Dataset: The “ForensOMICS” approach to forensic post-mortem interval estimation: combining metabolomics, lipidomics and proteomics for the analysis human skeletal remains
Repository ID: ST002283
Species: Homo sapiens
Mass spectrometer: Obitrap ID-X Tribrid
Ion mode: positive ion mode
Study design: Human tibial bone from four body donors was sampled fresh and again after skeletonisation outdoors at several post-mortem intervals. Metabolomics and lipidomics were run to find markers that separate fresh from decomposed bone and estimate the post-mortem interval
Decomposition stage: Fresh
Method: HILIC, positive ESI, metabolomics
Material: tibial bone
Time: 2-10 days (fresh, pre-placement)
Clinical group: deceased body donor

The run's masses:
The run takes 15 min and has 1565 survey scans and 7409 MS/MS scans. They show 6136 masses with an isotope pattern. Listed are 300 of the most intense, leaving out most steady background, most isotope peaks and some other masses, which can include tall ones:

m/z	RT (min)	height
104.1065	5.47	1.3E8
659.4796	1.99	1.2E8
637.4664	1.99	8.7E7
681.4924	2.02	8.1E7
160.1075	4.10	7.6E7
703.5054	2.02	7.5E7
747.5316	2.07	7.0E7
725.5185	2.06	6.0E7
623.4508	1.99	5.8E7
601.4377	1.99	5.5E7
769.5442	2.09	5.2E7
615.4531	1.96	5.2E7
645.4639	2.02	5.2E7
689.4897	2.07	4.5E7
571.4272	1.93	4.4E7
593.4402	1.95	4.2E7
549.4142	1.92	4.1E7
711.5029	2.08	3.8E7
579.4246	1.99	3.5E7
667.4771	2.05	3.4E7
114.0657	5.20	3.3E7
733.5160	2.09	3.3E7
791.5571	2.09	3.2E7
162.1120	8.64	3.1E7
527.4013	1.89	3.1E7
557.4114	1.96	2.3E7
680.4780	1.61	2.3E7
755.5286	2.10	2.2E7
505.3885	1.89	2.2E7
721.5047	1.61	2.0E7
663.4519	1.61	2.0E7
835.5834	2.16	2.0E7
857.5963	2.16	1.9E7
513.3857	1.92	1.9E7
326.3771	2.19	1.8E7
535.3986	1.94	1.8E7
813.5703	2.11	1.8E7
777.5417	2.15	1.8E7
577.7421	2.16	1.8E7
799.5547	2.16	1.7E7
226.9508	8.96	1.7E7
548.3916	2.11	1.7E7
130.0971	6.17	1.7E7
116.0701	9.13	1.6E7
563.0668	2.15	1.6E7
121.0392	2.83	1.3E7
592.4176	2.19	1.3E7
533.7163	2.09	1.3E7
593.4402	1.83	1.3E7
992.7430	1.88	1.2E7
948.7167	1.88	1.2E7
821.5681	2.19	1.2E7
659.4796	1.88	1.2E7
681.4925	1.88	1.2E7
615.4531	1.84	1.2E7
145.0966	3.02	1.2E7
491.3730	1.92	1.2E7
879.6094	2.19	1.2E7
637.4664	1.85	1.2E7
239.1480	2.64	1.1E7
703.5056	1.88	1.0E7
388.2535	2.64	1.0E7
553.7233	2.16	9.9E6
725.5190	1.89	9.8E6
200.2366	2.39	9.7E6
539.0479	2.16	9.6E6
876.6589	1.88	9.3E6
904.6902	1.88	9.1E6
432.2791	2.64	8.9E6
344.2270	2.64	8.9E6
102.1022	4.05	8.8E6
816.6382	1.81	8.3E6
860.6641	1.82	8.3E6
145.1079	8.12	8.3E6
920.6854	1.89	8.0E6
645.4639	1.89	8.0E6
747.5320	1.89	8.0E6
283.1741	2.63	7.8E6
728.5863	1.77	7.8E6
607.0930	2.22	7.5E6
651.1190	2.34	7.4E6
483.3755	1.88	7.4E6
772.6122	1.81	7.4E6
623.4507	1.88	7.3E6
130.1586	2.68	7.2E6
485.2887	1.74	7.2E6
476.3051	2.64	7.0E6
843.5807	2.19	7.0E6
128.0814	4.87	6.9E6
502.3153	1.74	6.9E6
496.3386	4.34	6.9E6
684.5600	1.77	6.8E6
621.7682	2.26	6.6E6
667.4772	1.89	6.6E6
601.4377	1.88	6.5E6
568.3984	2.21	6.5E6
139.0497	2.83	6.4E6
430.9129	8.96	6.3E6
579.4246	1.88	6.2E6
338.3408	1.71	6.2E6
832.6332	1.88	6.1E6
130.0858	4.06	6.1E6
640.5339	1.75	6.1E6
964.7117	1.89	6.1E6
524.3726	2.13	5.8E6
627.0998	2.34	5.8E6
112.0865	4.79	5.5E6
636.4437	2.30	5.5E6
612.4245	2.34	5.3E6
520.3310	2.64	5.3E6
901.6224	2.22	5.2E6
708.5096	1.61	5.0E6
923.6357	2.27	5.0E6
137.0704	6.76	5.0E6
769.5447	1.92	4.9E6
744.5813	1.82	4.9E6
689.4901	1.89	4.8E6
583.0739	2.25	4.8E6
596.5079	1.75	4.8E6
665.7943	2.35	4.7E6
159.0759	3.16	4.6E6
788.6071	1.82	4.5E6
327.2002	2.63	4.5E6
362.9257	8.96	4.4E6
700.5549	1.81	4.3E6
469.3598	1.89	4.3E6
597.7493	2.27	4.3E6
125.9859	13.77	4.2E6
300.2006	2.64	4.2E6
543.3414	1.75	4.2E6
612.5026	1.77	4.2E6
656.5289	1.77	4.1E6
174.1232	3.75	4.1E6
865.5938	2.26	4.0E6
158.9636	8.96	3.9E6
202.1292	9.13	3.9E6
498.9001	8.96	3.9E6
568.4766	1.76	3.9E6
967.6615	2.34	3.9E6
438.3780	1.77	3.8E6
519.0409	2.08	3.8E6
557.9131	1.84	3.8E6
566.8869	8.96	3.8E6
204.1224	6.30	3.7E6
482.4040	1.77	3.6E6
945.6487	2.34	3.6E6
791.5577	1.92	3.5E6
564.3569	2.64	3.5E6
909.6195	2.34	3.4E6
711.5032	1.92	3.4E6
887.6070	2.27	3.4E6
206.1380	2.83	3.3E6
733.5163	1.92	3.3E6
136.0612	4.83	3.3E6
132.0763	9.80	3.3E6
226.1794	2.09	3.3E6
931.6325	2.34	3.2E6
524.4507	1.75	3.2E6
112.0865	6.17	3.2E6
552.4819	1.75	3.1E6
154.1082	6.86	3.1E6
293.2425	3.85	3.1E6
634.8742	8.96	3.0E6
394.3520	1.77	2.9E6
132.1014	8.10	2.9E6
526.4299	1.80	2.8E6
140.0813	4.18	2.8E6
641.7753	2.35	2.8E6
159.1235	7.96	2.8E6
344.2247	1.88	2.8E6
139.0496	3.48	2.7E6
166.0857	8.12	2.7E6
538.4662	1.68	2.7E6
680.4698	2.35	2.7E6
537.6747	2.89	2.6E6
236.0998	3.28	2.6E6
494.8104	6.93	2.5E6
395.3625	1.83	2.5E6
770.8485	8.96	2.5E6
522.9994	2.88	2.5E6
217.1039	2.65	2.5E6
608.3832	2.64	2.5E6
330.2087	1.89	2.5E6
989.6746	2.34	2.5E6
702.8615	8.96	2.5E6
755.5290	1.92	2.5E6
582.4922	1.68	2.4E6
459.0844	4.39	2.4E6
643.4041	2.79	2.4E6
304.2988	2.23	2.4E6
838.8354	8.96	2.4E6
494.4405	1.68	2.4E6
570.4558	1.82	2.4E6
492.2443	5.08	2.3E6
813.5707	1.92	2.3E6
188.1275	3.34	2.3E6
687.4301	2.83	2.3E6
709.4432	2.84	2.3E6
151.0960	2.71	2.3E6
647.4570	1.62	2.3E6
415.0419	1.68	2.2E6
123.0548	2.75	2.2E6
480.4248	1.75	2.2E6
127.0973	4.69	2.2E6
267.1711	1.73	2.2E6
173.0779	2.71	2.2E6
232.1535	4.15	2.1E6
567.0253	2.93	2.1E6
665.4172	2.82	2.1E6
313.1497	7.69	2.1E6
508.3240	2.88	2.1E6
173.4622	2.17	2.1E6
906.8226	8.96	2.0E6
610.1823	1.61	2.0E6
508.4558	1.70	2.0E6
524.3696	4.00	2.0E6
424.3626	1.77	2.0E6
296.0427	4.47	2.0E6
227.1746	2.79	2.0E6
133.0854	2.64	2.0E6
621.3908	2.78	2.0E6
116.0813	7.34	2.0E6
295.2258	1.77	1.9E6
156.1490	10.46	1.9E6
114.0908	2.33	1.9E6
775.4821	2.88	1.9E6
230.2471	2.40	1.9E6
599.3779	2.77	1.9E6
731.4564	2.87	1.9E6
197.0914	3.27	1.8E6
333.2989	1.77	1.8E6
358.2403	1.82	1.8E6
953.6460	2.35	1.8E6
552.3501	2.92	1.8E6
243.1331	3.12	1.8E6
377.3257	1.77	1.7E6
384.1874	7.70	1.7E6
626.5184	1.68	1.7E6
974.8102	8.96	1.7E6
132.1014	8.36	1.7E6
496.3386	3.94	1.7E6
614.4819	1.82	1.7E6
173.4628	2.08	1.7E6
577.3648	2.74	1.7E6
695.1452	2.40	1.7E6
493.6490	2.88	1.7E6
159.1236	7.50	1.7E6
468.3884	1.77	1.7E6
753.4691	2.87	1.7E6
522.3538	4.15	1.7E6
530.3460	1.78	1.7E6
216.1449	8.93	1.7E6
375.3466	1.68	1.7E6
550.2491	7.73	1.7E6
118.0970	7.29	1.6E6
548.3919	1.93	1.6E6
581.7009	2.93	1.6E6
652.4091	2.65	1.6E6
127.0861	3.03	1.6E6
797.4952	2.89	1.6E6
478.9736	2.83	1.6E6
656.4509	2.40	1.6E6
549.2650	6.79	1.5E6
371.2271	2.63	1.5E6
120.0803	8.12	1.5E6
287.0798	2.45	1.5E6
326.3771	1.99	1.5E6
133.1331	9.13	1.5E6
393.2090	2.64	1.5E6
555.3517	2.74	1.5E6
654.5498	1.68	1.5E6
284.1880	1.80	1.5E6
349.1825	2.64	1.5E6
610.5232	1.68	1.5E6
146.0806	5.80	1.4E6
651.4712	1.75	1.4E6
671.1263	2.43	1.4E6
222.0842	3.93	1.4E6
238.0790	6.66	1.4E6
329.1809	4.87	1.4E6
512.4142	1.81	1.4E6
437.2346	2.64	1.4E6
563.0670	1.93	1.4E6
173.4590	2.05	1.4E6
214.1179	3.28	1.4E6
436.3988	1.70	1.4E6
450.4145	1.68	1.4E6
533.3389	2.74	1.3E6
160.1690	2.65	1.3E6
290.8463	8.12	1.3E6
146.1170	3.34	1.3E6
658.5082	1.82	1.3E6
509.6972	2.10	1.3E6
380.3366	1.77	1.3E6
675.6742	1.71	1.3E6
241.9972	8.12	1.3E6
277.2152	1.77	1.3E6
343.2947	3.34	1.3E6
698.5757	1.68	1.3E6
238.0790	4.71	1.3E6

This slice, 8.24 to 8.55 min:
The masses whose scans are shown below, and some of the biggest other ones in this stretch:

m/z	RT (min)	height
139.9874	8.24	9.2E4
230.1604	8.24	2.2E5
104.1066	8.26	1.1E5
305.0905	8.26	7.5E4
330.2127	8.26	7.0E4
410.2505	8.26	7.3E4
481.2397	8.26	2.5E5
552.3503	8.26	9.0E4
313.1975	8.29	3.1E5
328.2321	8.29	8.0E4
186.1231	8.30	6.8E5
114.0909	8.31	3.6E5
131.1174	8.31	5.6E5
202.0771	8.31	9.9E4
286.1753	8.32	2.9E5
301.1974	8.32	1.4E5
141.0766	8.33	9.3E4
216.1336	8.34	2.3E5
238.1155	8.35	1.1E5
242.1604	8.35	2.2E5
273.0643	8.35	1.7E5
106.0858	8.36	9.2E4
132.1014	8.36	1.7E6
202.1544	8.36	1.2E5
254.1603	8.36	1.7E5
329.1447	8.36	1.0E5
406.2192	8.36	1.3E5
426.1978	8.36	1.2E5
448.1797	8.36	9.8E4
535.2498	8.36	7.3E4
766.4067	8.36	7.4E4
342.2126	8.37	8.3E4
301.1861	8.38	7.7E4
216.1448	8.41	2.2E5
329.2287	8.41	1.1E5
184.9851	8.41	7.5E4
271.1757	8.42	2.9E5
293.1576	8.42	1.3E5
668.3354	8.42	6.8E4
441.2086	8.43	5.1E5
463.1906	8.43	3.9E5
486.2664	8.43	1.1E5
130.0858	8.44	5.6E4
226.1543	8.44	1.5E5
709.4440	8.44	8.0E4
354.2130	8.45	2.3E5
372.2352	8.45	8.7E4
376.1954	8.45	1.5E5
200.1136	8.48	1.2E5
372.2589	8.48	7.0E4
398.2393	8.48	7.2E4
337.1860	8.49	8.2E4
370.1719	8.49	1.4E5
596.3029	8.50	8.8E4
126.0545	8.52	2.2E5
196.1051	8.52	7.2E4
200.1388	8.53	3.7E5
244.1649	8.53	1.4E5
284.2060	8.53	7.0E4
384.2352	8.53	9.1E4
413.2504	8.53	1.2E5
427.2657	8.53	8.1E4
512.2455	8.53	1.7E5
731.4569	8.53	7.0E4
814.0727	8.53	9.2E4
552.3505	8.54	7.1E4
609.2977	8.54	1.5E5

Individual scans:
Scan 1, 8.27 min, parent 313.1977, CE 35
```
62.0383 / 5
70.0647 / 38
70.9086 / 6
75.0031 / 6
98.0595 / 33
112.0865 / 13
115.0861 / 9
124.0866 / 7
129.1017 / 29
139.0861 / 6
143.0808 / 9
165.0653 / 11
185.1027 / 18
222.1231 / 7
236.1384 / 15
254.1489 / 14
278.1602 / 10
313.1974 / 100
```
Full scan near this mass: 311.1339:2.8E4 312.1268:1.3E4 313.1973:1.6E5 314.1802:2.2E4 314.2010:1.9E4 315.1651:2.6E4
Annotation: C13H25N6O3+; most likely C13H24N6O3 as [M+H]+. No structure assigned. Confidence 0.72. Class: Carboxylic acids and derivatives.
Peak formulas, by exact mass:
  70.0647 = C4H8N+
  98.0595 = C5H8NO+
  112.0865 = C5H10N3+
  115.0861 = C5H11N2O+
  124.0866 = C6H10N3+
  129.1017 = C6H13N2O+
  139.0861 = C7H11N2O+
  143.0808 = C6H11N2O2+
  165.0653 = C8H9N2O2+
  185.1027 = C7H13N4O2+
  222.1231 = C11H16N3O2+ (loss of C2H9N3O)
  236.1384 = C12H18N3O2+ (loss of CH7N3O)
  254.1489 = C12H20N3O3+ (loss of CH5N3)
  278.1602 = C13H20N5O2+ (loss of H2O + NH3)
  313.1974 = precursor

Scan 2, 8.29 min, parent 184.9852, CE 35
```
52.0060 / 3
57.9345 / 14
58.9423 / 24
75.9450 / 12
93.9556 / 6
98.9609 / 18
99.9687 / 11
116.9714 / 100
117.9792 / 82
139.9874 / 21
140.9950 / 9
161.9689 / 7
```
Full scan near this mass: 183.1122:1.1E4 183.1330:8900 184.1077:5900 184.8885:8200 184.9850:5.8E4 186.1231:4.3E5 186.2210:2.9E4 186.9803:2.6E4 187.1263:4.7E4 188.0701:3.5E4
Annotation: Likely inorganic or metal-containing ion. Confidence 0.80.

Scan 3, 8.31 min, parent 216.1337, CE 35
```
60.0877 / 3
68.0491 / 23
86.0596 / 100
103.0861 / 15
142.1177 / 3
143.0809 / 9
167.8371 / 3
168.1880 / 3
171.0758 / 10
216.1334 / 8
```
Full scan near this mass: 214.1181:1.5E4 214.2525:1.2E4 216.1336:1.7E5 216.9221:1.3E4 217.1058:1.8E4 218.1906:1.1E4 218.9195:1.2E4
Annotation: C9H18N3O3+; most likely C9H17N3O3 as [M+H]+. No structure assigned. Confidence 1.00. Class: Carboxylic acids and derivatives.
Peak formulas, by exact mass:
  68.0491 = C4H6N+
  86.0596 = C4H8NO+
  103.0861 = C4H11N2O+
  143.0809 = C6H11N2O2+ (loss of C3H7NO)
  171.0758 = C7H11N2O3+ (loss of C2H7N)
  216.1334 = precursor
Ranked candidates for C9H17N3O3 [M+H]+:
  CCNC(=O)CNC(=O)C1CC(O)CN1 43%
  CN(C)C(=O)CNC(=O)C1CC(O)CN1 36%
  not listed 21%

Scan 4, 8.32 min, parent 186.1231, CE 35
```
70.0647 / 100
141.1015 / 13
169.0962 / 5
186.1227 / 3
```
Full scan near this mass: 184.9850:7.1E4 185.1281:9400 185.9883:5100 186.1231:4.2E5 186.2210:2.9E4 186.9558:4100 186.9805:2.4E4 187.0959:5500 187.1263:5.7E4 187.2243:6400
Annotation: C8H16N3O2+; most likely C8H15N3O2 as [M+H]+. No structure assigned. Confidence 0.99.
Peak formulas, by exact mass:
  70.0647 = C4H8N+
  141.1015 = C7H13N2O+ (loss of CH3NO)
  169.0962 = C8H13N2O2+ (loss of NH3)
  186.1227 = precursor
Ranked candidates for C8H15N3O2 [M+H]+:
  N-[(2S)-1-amino-1-oxopropan-2-yl]pyrrolidine-2-carboxamide, CC(NC(=O)C1CCCN1)C(N)=O 32%
  not listed 68%

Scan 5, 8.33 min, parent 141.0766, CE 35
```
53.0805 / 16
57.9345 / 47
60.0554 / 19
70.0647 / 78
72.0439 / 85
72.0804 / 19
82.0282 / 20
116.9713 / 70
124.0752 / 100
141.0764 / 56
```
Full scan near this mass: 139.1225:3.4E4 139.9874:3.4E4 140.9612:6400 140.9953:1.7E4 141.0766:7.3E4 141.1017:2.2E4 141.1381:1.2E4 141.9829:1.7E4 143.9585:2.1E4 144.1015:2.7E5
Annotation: Best ion formula, uncertain: C5H9N4O+.

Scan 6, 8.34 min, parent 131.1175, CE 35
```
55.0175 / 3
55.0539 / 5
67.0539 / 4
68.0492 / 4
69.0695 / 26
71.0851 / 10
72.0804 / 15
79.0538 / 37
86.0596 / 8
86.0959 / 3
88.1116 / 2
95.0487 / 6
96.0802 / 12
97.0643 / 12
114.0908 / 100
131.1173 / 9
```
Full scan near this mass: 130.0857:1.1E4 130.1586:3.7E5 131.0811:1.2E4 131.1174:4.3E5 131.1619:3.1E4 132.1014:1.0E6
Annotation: [M+H]+ of C6H14N2O; best candidate, uncertain: epsilon-aminocaproamide, NCCCCCC(N)=O. Confidence 0.56.
Peak formulas, by exact mass:
  55.0539 = C4H7+ (loss of C2H8N2O)
  68.0492 = C4H6N+
  69.0695 = C5H9+ (loss of CH6N2O)
  71.0851 = C5H11+ (loss of CH4N2O)
  72.0804 = C4H10N+ (loss of C2H5NO)
  86.0596 = C4H8NO+ (loss of C2H7N)
  96.0802 = C6H10N+ (loss of H2O + NH3)
  114.0908 = C6H12NO+ (loss of NH3)
  131.1173 = precursor
Ranked candidates for C6H14N2O [M+H]+:
  epsilon-aminocaproamide, NCCCCCC(N)=O 56%
  not listed 44%

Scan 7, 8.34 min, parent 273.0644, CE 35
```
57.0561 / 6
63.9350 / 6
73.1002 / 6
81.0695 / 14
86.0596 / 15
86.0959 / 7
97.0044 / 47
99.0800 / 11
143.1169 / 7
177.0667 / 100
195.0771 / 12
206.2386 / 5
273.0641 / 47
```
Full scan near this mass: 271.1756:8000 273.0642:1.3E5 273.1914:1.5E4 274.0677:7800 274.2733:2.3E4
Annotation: Unknown.

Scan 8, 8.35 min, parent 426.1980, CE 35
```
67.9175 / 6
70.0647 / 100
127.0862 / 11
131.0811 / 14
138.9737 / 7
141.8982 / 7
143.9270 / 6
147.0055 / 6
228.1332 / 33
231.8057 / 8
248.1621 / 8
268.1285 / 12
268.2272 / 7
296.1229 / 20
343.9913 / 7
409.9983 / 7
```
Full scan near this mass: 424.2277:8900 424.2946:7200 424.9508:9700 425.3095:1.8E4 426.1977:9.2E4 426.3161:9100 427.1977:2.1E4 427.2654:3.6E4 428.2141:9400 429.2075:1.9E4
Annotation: Not annotated.

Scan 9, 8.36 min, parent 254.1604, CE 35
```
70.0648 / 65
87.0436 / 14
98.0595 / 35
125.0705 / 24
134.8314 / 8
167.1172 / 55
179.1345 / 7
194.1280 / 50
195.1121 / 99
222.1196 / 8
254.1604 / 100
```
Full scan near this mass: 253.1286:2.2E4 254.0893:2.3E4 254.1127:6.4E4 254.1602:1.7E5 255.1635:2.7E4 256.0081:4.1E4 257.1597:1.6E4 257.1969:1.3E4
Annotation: Tentatively Verpacamide A, NC(N)=NCCCC1NC(=O)C2CCCN2C1=O or a related isomer (C11H19N5O2, [M+H]+). Confidence 0.66.
Peak formulas, by exact mass:
  70.0648 = C4H8N+
  87.0436 = C4H7O2+
  98.0595 = C5H8NO+
  125.0705 = C6H9N2O+
  167.1172 = C9H15N2O+ (loss of C2H5N3O)
  194.1280 = C10H16N3O+ (loss of CH4N2O)
  195.1121 = C10H15N2O2+ (loss of CH5N3)
  254.1604 = precursor

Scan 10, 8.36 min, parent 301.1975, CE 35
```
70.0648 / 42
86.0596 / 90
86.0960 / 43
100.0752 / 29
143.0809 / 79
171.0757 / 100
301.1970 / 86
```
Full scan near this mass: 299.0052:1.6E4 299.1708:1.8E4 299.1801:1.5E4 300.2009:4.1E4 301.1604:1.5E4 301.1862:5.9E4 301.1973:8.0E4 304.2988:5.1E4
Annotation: C12H25N6O3+; most likely C12H24N6O3 as [M+H]+. No structure assigned. This scan alone may not settle the call. Confidence 0.84.
Peak formulas, by exact mass:
  70.0648 = C4H8N+
  86.0596 = C4H8NO+
  86.0960 = C5H12N+
  100.0752 = C5H10NO+
  143.0809 = C6H11N2O2+
  171.0757 = C7H11N2O3+
  301.1970 = precursor

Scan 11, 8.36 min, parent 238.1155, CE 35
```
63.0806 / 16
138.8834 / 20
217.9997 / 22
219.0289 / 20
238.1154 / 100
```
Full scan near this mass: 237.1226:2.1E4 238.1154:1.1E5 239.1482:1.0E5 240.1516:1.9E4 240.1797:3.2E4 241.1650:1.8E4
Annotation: Elutes with scan 3, and the two masses fit one molecule, C9H17N3O3, as [M+H]+ there and [M+Na]+ here. The ion is then C9H17N3NaO3+.

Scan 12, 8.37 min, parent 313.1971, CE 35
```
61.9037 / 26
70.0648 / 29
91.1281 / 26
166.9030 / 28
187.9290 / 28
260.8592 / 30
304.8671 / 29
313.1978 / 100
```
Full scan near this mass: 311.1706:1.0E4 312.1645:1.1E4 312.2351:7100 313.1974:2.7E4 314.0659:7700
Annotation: Best ion formula, uncertain: C13H25N6O3+. This scan alone may not settle the call. Much of the strong signal is not assigned to this ion.

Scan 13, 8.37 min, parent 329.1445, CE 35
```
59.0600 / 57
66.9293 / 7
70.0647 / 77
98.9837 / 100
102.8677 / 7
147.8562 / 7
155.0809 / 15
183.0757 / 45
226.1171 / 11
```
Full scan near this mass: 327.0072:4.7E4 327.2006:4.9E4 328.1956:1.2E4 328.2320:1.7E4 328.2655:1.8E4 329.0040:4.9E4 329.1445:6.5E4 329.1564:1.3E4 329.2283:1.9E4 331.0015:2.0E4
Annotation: Best ion formula, uncertain: C13H21N4O6+. Confidence 0.58. The spectrum may be mixed.
Peak formulas, by exact mass:
  59.0600 = C2H7N2+
  70.0647 = C4H8N+
  155.0809 = C7H11N2O2+
  183.0757 = C8H11N2O3+
  226.1171 = C10H16N3O3+
Ranked candidates for C13H20N4O6 [M+H]+:
  CC(NC(=O)C1CCCN1C(=O)CNC=O)C(=O)NCC(=O)O (in silico) 15%
  not listed 85%

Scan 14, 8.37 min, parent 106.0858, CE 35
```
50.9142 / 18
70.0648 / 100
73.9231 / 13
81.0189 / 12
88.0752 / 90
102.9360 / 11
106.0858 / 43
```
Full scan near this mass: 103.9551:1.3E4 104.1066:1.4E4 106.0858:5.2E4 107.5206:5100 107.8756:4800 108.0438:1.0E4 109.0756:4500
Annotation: [M+H]+ of C4H11NO2; best candidate, uncertain: Diethanolamine, OCCNCCO. Confidence 0.61.
Peak formulas, by exact mass:
  70.0648 = C4H8N+ (loss of 2 H2O)
  88.0752 = C4H10NO+ (loss of H2O)
  106.0858 = precursor
Ranked candidates for C4H11NO2 [M+H]+:
  Diethanolamine, OCCNCCO 61%
  1-[hydroxy(methyl)amino]propan-2-ol, CC(O)CN(C)O 4%
  not listed 35%

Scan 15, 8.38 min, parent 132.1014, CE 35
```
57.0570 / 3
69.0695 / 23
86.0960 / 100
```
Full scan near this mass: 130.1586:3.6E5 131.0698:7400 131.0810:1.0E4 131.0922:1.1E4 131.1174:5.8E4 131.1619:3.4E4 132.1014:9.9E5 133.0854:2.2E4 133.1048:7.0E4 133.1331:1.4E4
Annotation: Likely Isoleucine, CCC(C)C(N)C(=O)O or a close isomer (C6H13NO2, [M+H]+). Confidence 0.83.
Peak formulas, by exact mass:
  69.0695 = C5H9+ (loss of CH5NO2)
  86.0960 = C5H12N+ (loss of CH2O2)

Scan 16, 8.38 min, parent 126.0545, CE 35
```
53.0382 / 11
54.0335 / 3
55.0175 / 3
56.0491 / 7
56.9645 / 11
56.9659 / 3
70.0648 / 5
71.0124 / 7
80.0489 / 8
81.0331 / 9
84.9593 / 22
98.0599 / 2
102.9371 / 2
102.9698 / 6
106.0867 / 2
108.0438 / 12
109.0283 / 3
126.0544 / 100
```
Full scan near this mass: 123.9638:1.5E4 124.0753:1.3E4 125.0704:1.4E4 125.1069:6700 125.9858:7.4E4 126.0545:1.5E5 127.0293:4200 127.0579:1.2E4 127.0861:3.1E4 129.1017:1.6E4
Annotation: C6H8NO2+; most likely C6H7NO2 as [M+H]+. No structure assigned. Confidence 0.79.
Peak formulas, by exact mass:
  53.0382 = C4H5+ (loss of C2H3NO2)
  54.0335 = C3H4N+ (loss of C3H4O2)
  55.0175 = C3H3O+ (loss of C3H5NO)
  56.0491 = C3H6N+ (loss of C3H2O2)
  70.0648 = C4H8N+ (loss of C2O2)
  71.0124 = C3H3O2+ (loss of C3H5N)
  80.0489 = C5H6N+ (loss of CH2O2)
  81.0331 = C5H5O+ (loss of CH3NO)
  98.0599 = C5H8NO+ (loss of CO)
  108.0438 = C6H6NO+ (loss of H2O)
  109.0283 = C6H5O2+ (loss of NH3)
  126.0544 = precursor
Ranked candidates for C6H7NO2 [M+H]+:
  7-methyl-4H-1,4-oxazepin-5-one, CC1=CC(=O)NC=CO1 9%
  2-methyl-4H-1,4-oxazepin-5-one, CC1=CNC(=O)C=CO1 6%
  Cc1occc(=O)c1N (in silico) 4%
  2-methyl-1,4-oxazepin-6-ol, CC1=CN=CC(O)=CO1 3%
  Cc1c(N)occc1=O (in silico) 3%
  not listed 75%

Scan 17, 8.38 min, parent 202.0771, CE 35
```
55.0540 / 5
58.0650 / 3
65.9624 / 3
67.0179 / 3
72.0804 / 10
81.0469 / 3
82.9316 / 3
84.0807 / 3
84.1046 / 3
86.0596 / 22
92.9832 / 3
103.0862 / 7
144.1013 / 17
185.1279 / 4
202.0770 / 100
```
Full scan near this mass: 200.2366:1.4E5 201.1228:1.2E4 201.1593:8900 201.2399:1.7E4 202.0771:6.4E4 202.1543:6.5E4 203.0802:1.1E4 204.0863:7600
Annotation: No annotation. The spectrum may be mixed.

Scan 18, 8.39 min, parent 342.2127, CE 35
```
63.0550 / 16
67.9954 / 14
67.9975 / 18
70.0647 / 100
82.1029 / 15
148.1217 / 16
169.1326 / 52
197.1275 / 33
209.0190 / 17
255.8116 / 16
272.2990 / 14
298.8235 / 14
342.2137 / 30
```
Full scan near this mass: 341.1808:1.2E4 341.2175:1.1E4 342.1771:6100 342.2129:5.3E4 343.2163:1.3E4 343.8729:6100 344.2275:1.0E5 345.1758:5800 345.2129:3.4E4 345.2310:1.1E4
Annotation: C15H28N5O4+; most likely C15H27N5O4 as [M+H]+. No structure assigned. This scan alone may not settle the call. Confidence 0.91.
Peak formulas, by exact mass:
  70.0647 = C4H8N+
  169.1326 = C9H17N2O+
  197.1275 = C10H17N2O2+
  342.2137 = precursor

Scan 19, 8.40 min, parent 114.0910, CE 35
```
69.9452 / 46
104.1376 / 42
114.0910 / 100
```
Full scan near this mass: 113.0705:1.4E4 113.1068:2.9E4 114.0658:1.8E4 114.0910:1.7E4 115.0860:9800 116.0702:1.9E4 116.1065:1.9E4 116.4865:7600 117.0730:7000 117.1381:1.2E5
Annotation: Appears at about the same time as scan 6, and the two masses fit one molecule, C6H14N2O, as [M+H]+ there and [M+H-NH3]+ here. So this ion is probably C6H12NO+.

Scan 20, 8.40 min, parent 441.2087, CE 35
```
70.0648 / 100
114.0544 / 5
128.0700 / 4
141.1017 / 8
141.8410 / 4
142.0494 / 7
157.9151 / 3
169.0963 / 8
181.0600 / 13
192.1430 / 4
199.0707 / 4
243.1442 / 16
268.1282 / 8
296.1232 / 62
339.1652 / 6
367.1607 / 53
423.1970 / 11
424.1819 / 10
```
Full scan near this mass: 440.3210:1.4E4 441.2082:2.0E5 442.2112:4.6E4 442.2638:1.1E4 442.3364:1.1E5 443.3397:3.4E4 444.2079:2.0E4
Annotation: Best ion formula, uncertain: C18H29N6O7+. Another ion of the same compound would help confirm this. Confidence 0.53.
Peak formulas, by exact mass:
  70.0648 = C4H8N+
  114.0544 = C5H8NO2+
  141.1017 = C7H13N2O+
  142.0494 = C6H8NO3+
  169.0963 = C8H13N2O2+
  181.0600 = C8H9N2O3+
  243.1442 = C10H19N4O3+
  268.1282 = C12H18N3O4+
  296.1232 = C13H18N3O5+
  339.1652 = C15H23N4O5+
  423.1970 = C18H27N6O6+ (loss of H2O)
  424.1819 = C18H26N5O7+ (loss of NH3)

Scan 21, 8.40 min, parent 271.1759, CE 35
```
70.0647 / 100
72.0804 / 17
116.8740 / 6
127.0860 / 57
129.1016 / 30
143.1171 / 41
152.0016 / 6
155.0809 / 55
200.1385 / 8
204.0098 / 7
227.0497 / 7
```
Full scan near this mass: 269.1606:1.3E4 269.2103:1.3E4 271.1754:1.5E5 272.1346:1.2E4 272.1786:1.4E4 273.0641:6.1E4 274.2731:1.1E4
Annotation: C12H23N4O3+; most likely C12H22N4O3 as [M+H]+. No structure assigned. Confidence 0.88.
Peak formulas, by exact mass:
  70.0647 = C4H8N+
  72.0804 = C4H10N+
  127.0860 = C6H11N2O+
  129.1016 = C6H13N2O+
  143.1171 = C7H15N2O+
  155.0809 = C7H11N2O2+
  200.1385 = C9H18N3O2+ (loss of C3H5NO)
Ranked candidates for C12H22N4O3 [M+H]+:
  CC(C)C(NC(=O)CNC(=O)C1CCCN1)C(N)=O (in silico) 9%
  CC(C)C(NC(=O)C1CCCN1C(=O)CN)C(N)=O (in silico) 6%
  not listed 85%

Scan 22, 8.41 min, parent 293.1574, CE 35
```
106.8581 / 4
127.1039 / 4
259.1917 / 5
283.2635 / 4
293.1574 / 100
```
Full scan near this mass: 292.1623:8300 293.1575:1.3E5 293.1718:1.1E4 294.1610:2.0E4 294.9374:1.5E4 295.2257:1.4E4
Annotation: Appears at about the same time as scan 21, and together they fit one molecule, C12H22N4O3, as [M+H]+ there and [M+Na]+ here. That would make the ion C12H22N4NaO3+.

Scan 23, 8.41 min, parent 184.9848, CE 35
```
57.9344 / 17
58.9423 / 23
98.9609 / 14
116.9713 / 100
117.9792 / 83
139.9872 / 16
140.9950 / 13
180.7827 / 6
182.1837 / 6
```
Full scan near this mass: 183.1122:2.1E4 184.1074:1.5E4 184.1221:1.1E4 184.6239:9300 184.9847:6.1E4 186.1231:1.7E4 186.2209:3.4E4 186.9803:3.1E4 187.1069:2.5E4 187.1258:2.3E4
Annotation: Likely inorganic or metal-containing ion. Confidence 0.80.

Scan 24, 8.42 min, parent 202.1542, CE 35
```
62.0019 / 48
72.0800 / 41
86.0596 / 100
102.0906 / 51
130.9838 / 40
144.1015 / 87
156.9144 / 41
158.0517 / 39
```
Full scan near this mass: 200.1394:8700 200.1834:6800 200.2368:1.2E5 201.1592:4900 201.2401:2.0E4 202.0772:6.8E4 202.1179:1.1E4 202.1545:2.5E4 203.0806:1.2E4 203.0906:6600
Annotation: Best ion formula, uncertain: C9H20N3O2+. Confidence 0.71. Class: Carboxylic acids and derivatives. The spectrum may be mixed.
Peak formulas, by exact mass:
  62.0019 = C4N+
  72.0800 = C4H10N+
  86.0596 = C4H8NO+
  102.0906 = C5H12NO+
  144.1015 = C7H14NO2+ (loss of C2H6N2)
Ranked candidates for C9H19N3O2 [M+H]+:
  N-[3-[3-formamidopropyl(methyl)amino]propyl]formamide, CN(CCCNC=O)CCCNC=O 18%
  not listed 82%

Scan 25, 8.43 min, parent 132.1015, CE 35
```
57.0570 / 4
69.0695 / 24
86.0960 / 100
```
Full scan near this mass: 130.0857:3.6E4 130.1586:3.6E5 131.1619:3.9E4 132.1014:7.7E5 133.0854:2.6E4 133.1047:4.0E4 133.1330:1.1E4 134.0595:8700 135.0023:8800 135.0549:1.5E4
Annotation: Likely Isoleucine, CCC(C)C(N)C(=O)O or a close isomer (C6H13NO2, [M+H]+). Confidence 0.83.
Peak formulas, by exact mass:
  69.0695 = C5H9+ (loss of CH5NO2)
  86.0960 = C5H12N+ (loss of CH2O2)

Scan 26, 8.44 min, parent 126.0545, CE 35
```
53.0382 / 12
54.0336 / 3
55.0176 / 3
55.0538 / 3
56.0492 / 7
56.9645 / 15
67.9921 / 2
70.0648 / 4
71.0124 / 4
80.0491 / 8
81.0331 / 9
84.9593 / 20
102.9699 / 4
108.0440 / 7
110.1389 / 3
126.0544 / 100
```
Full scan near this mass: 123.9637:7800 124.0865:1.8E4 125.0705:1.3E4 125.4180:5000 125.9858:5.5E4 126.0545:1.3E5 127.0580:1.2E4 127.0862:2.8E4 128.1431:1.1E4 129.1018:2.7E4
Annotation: C6H8NO2+; most likely C6H7NO2 as [M+H]+. No structure assigned. Confidence 0.79.
Peak formulas, by exact mass:
  53.0382 = C4H5+ (loss of C2H3NO2)
  54.0336 = C3H4N+ (loss of C3H4O2)
  55.0176 = C3H3O+ (loss of C3H5NO)
  55.0538 = C4H7+ (loss of C2HNO2)
  56.0492 = C3H6N+ (loss of C3H2O2)
  70.0648 = C4H8N+ (loss of C2O2)
  71.0124 = C3H3O2+ (loss of C3H5N)
  80.0491 = C5H6N+ (loss of CH2O2)
  81.0331 = C5H5O+ (loss of CH3NO)
  108.0440 = C6H6NO+ (loss of H2O)
  126.0544 = precursor
Ranked candidates for C6H7NO2 [M+H]+:
  7-methyl-4H-1,4-oxazepin-5-one, CC1=CC(=O)NC=CO1 9%
  2-methyl-4H-1,4-oxazepin-5-one, CC1=CNC(=O)C=CO1 6%
  Cc1occc(=O)c1N (in silico) 4%
  2-methyl-1,4-oxazepin-6-ol, CC1=CN=CC(O)=CO1 3%
  Cc1c(N)occc1=O (in silico) 3%
  not listed 75%

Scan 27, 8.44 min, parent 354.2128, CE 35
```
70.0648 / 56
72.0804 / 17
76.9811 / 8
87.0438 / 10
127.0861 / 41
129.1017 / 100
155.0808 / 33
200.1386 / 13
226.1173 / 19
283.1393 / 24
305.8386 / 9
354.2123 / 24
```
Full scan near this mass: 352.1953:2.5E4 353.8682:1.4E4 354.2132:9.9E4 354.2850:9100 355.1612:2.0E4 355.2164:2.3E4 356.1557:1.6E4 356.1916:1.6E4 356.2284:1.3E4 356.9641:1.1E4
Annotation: C16H28N5O4+; most likely C16H27N5O4 as [M+H]+. No structure assigned. Confidence 0.93.
Peak formulas, by exact mass:
  70.0648 = C4H8N+
  72.0804 = C4H10N+
  87.0438 = C4H7O2+
  127.0861 = C6H11N2O+
  129.1017 = C6H13N2O+
  155.0808 = C7H11N2O2+
  200.1386 = C9H18N3O2+
  226.1173 = C10H16N3O3+
  283.1393 = C12H19N4O4+ (loss of C4H9N)
  354.2123 = precursor
Ranked candidates for C16H27N5O4 [M+H]+:
  CC(NC(=O)C1CCCN1C(=O)CN)C(=O)NCC(=O)N1CCCC1 (in silico) 9%
  CNC(=O)C1CCCN1C(=O)C(C)NC(=O)C1CCCN1C(=O)CN (in silico) 3%
  not listed 88%

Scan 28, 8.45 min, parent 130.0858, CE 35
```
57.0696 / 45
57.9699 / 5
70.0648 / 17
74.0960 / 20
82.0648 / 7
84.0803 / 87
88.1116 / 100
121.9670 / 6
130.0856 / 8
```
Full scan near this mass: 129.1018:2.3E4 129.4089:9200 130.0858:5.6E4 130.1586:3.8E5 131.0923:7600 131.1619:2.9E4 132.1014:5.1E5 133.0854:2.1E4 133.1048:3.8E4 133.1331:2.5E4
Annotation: C6H12NO2+; most likely C6H11NO2 as [M+H]+. No structure assigned. This scan alone may not settle the call. Confidence 0.82. The spectrum may be mixed.
Peak formulas, by exact mass:
  57.0696 = C4H9+ (loss of C2H3NO2)
  70.0648 = C4H8N+ (loss of C2H4O2)
  74.0960 = C4H12N+ (loss of C2O2)
  82.0648 = C5H8N+ (loss of CH4O2)
  84.0803 = C5H10N+ (loss of CH2O2)
  130.0856 = precursor
Ranked candidates for C6H11NO2 [M+H]+:
  N-Methyl-L-proline, CN1CCCC1C(=O)O 12%
  not listed 88%

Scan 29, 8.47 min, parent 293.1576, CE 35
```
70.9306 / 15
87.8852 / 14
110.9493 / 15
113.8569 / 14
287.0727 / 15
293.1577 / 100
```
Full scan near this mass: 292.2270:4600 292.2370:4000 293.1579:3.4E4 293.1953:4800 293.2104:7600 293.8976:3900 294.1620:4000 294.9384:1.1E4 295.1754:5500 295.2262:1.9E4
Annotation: Elutes with scan 21, and the two masses fit one molecule, C12H22N4O3, as [M+H]+ there and [M+Na]+ here. The ion is then C12H22N4NaO3+.

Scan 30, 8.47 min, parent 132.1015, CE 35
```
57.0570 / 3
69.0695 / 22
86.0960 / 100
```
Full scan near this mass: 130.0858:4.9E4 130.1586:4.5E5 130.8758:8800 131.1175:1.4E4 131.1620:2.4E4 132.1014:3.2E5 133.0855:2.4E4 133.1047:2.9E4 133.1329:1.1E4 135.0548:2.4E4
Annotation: Likely Isoleucine, CCC(C)C(N)C(=O)O or a close isomer (C6H13NO2, [M+H]+). Confidence 0.83.
Peak formulas, by exact mass:
  69.0695 = C5H9+ (loss of CH5NO2)
  86.0960 = C5H12N+ (loss of CH2O2)

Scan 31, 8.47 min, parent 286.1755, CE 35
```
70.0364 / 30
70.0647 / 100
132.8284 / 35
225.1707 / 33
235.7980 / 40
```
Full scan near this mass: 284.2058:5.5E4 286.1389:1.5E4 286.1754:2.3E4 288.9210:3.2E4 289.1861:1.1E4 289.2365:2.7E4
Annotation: Ion formula C13H24N3O4+; adduct and structure open. This scan alone may not settle the call.

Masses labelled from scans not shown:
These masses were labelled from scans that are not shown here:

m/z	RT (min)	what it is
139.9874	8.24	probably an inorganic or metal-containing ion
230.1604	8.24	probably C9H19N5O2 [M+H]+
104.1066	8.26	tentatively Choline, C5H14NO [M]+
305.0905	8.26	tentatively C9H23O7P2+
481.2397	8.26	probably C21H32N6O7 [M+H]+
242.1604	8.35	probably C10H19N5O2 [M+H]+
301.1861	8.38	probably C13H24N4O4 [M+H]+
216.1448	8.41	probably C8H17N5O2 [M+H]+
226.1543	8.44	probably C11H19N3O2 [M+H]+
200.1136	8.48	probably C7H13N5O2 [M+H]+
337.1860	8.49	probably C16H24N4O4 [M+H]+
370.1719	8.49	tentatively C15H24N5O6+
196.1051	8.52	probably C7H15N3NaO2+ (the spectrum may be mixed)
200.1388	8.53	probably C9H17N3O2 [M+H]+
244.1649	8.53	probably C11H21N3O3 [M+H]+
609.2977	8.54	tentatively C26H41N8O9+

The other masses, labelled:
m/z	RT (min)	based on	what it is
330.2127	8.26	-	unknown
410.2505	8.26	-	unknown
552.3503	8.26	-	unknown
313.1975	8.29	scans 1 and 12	probably C13H24N6O3 [M+H]+
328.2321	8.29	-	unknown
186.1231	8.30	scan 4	probably C8H15N3O2 [M+H]+
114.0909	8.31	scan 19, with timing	probably [M+H-NH3]+ of the molecule that gives 131.1174 (tentatively epsilon-aminocaproamide)
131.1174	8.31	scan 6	tentatively epsilon-aminocaproamide, C6H14N2O [M+H]+
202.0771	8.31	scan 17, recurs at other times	unknown (perhaps background, or a peak's tail)
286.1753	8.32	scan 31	probably C13H24N3O4+
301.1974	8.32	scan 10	probably C12H24N6O3 [M+H]+
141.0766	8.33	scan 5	tentatively C5H9N4O+
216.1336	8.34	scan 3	probably C9H17N3O3 [M+H]+
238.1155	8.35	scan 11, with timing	probably [M+Na]+ of the molecule that gives 216.1336 (C9H17N3O3)
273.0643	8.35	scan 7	unknown
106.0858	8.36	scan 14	tentatively Diethanolamine, C4H11NO2 [M+H]+, usually a lab contaminant
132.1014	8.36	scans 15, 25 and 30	likely Isoleucine or an isomer, C6H13NO2 [M+H]+
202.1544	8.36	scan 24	tentatively C9H20N3O2+ (the spectrum may be mixed)
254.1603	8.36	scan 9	tentatively Verpacamide A or an isomer, C11H19N5O2 [M+H]+
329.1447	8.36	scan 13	tentatively C13H21N4O6+ (the spectrum may be mixed)
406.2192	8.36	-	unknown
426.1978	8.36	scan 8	unknown
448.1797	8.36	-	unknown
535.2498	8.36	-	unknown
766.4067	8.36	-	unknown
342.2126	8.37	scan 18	probably C15H27N5O4 [M+H]+
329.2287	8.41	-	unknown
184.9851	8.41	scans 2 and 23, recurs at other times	probably an inorganic or metal-containing ion (perhaps background, or a peak's tail)
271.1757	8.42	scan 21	probably C12H22N4O3 [M+H]+
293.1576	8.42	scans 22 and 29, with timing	probably [M+Na]+ of the molecule that gives 271.1757 (C12H22N4O3)
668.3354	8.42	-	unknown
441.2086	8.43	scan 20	tentatively C18H29N6O7+
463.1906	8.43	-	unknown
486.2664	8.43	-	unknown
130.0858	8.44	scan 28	probably C6H11NO2 [M+H]+ (the spectrum may be mixed)
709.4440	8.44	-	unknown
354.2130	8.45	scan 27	probably C16H27N5O4 [M+H]+
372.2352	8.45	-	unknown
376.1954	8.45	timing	probably [M+Na]+ of the molecule that gives 354.2130 (C16H27N5O4)
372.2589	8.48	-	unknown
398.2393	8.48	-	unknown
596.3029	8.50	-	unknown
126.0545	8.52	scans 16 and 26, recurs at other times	probably C6H7NO2 [M+H]+ (perhaps background, or a peak's tail)
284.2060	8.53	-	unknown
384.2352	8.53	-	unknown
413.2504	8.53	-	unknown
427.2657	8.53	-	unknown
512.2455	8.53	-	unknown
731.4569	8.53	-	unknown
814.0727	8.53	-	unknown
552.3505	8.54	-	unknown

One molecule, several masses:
- At 8.31 min, 2 masses probably come from one molecule, tentatively epsilon-aminocaproamide (C6H14N2O): 131.1174 [M+H]+ and 114.0909 [M+H-NH3]+.
- At 8.34 min, 2 masses probably come from one molecule, C9H17N3O3: 216.1336 [M+H]+ and 238.1155 [M+Na]+.
- At 8.42 min, 2 masses probably come from one molecule, C12H22N4O3: 271.1757 [M+H]+ and 293.1576 [M+Na]+.
- At 8.45 min, 2 masses probably come from one molecule, C16H27N5O4: 354.2130 [M+H]+ and 376.1954 [M+Na]+.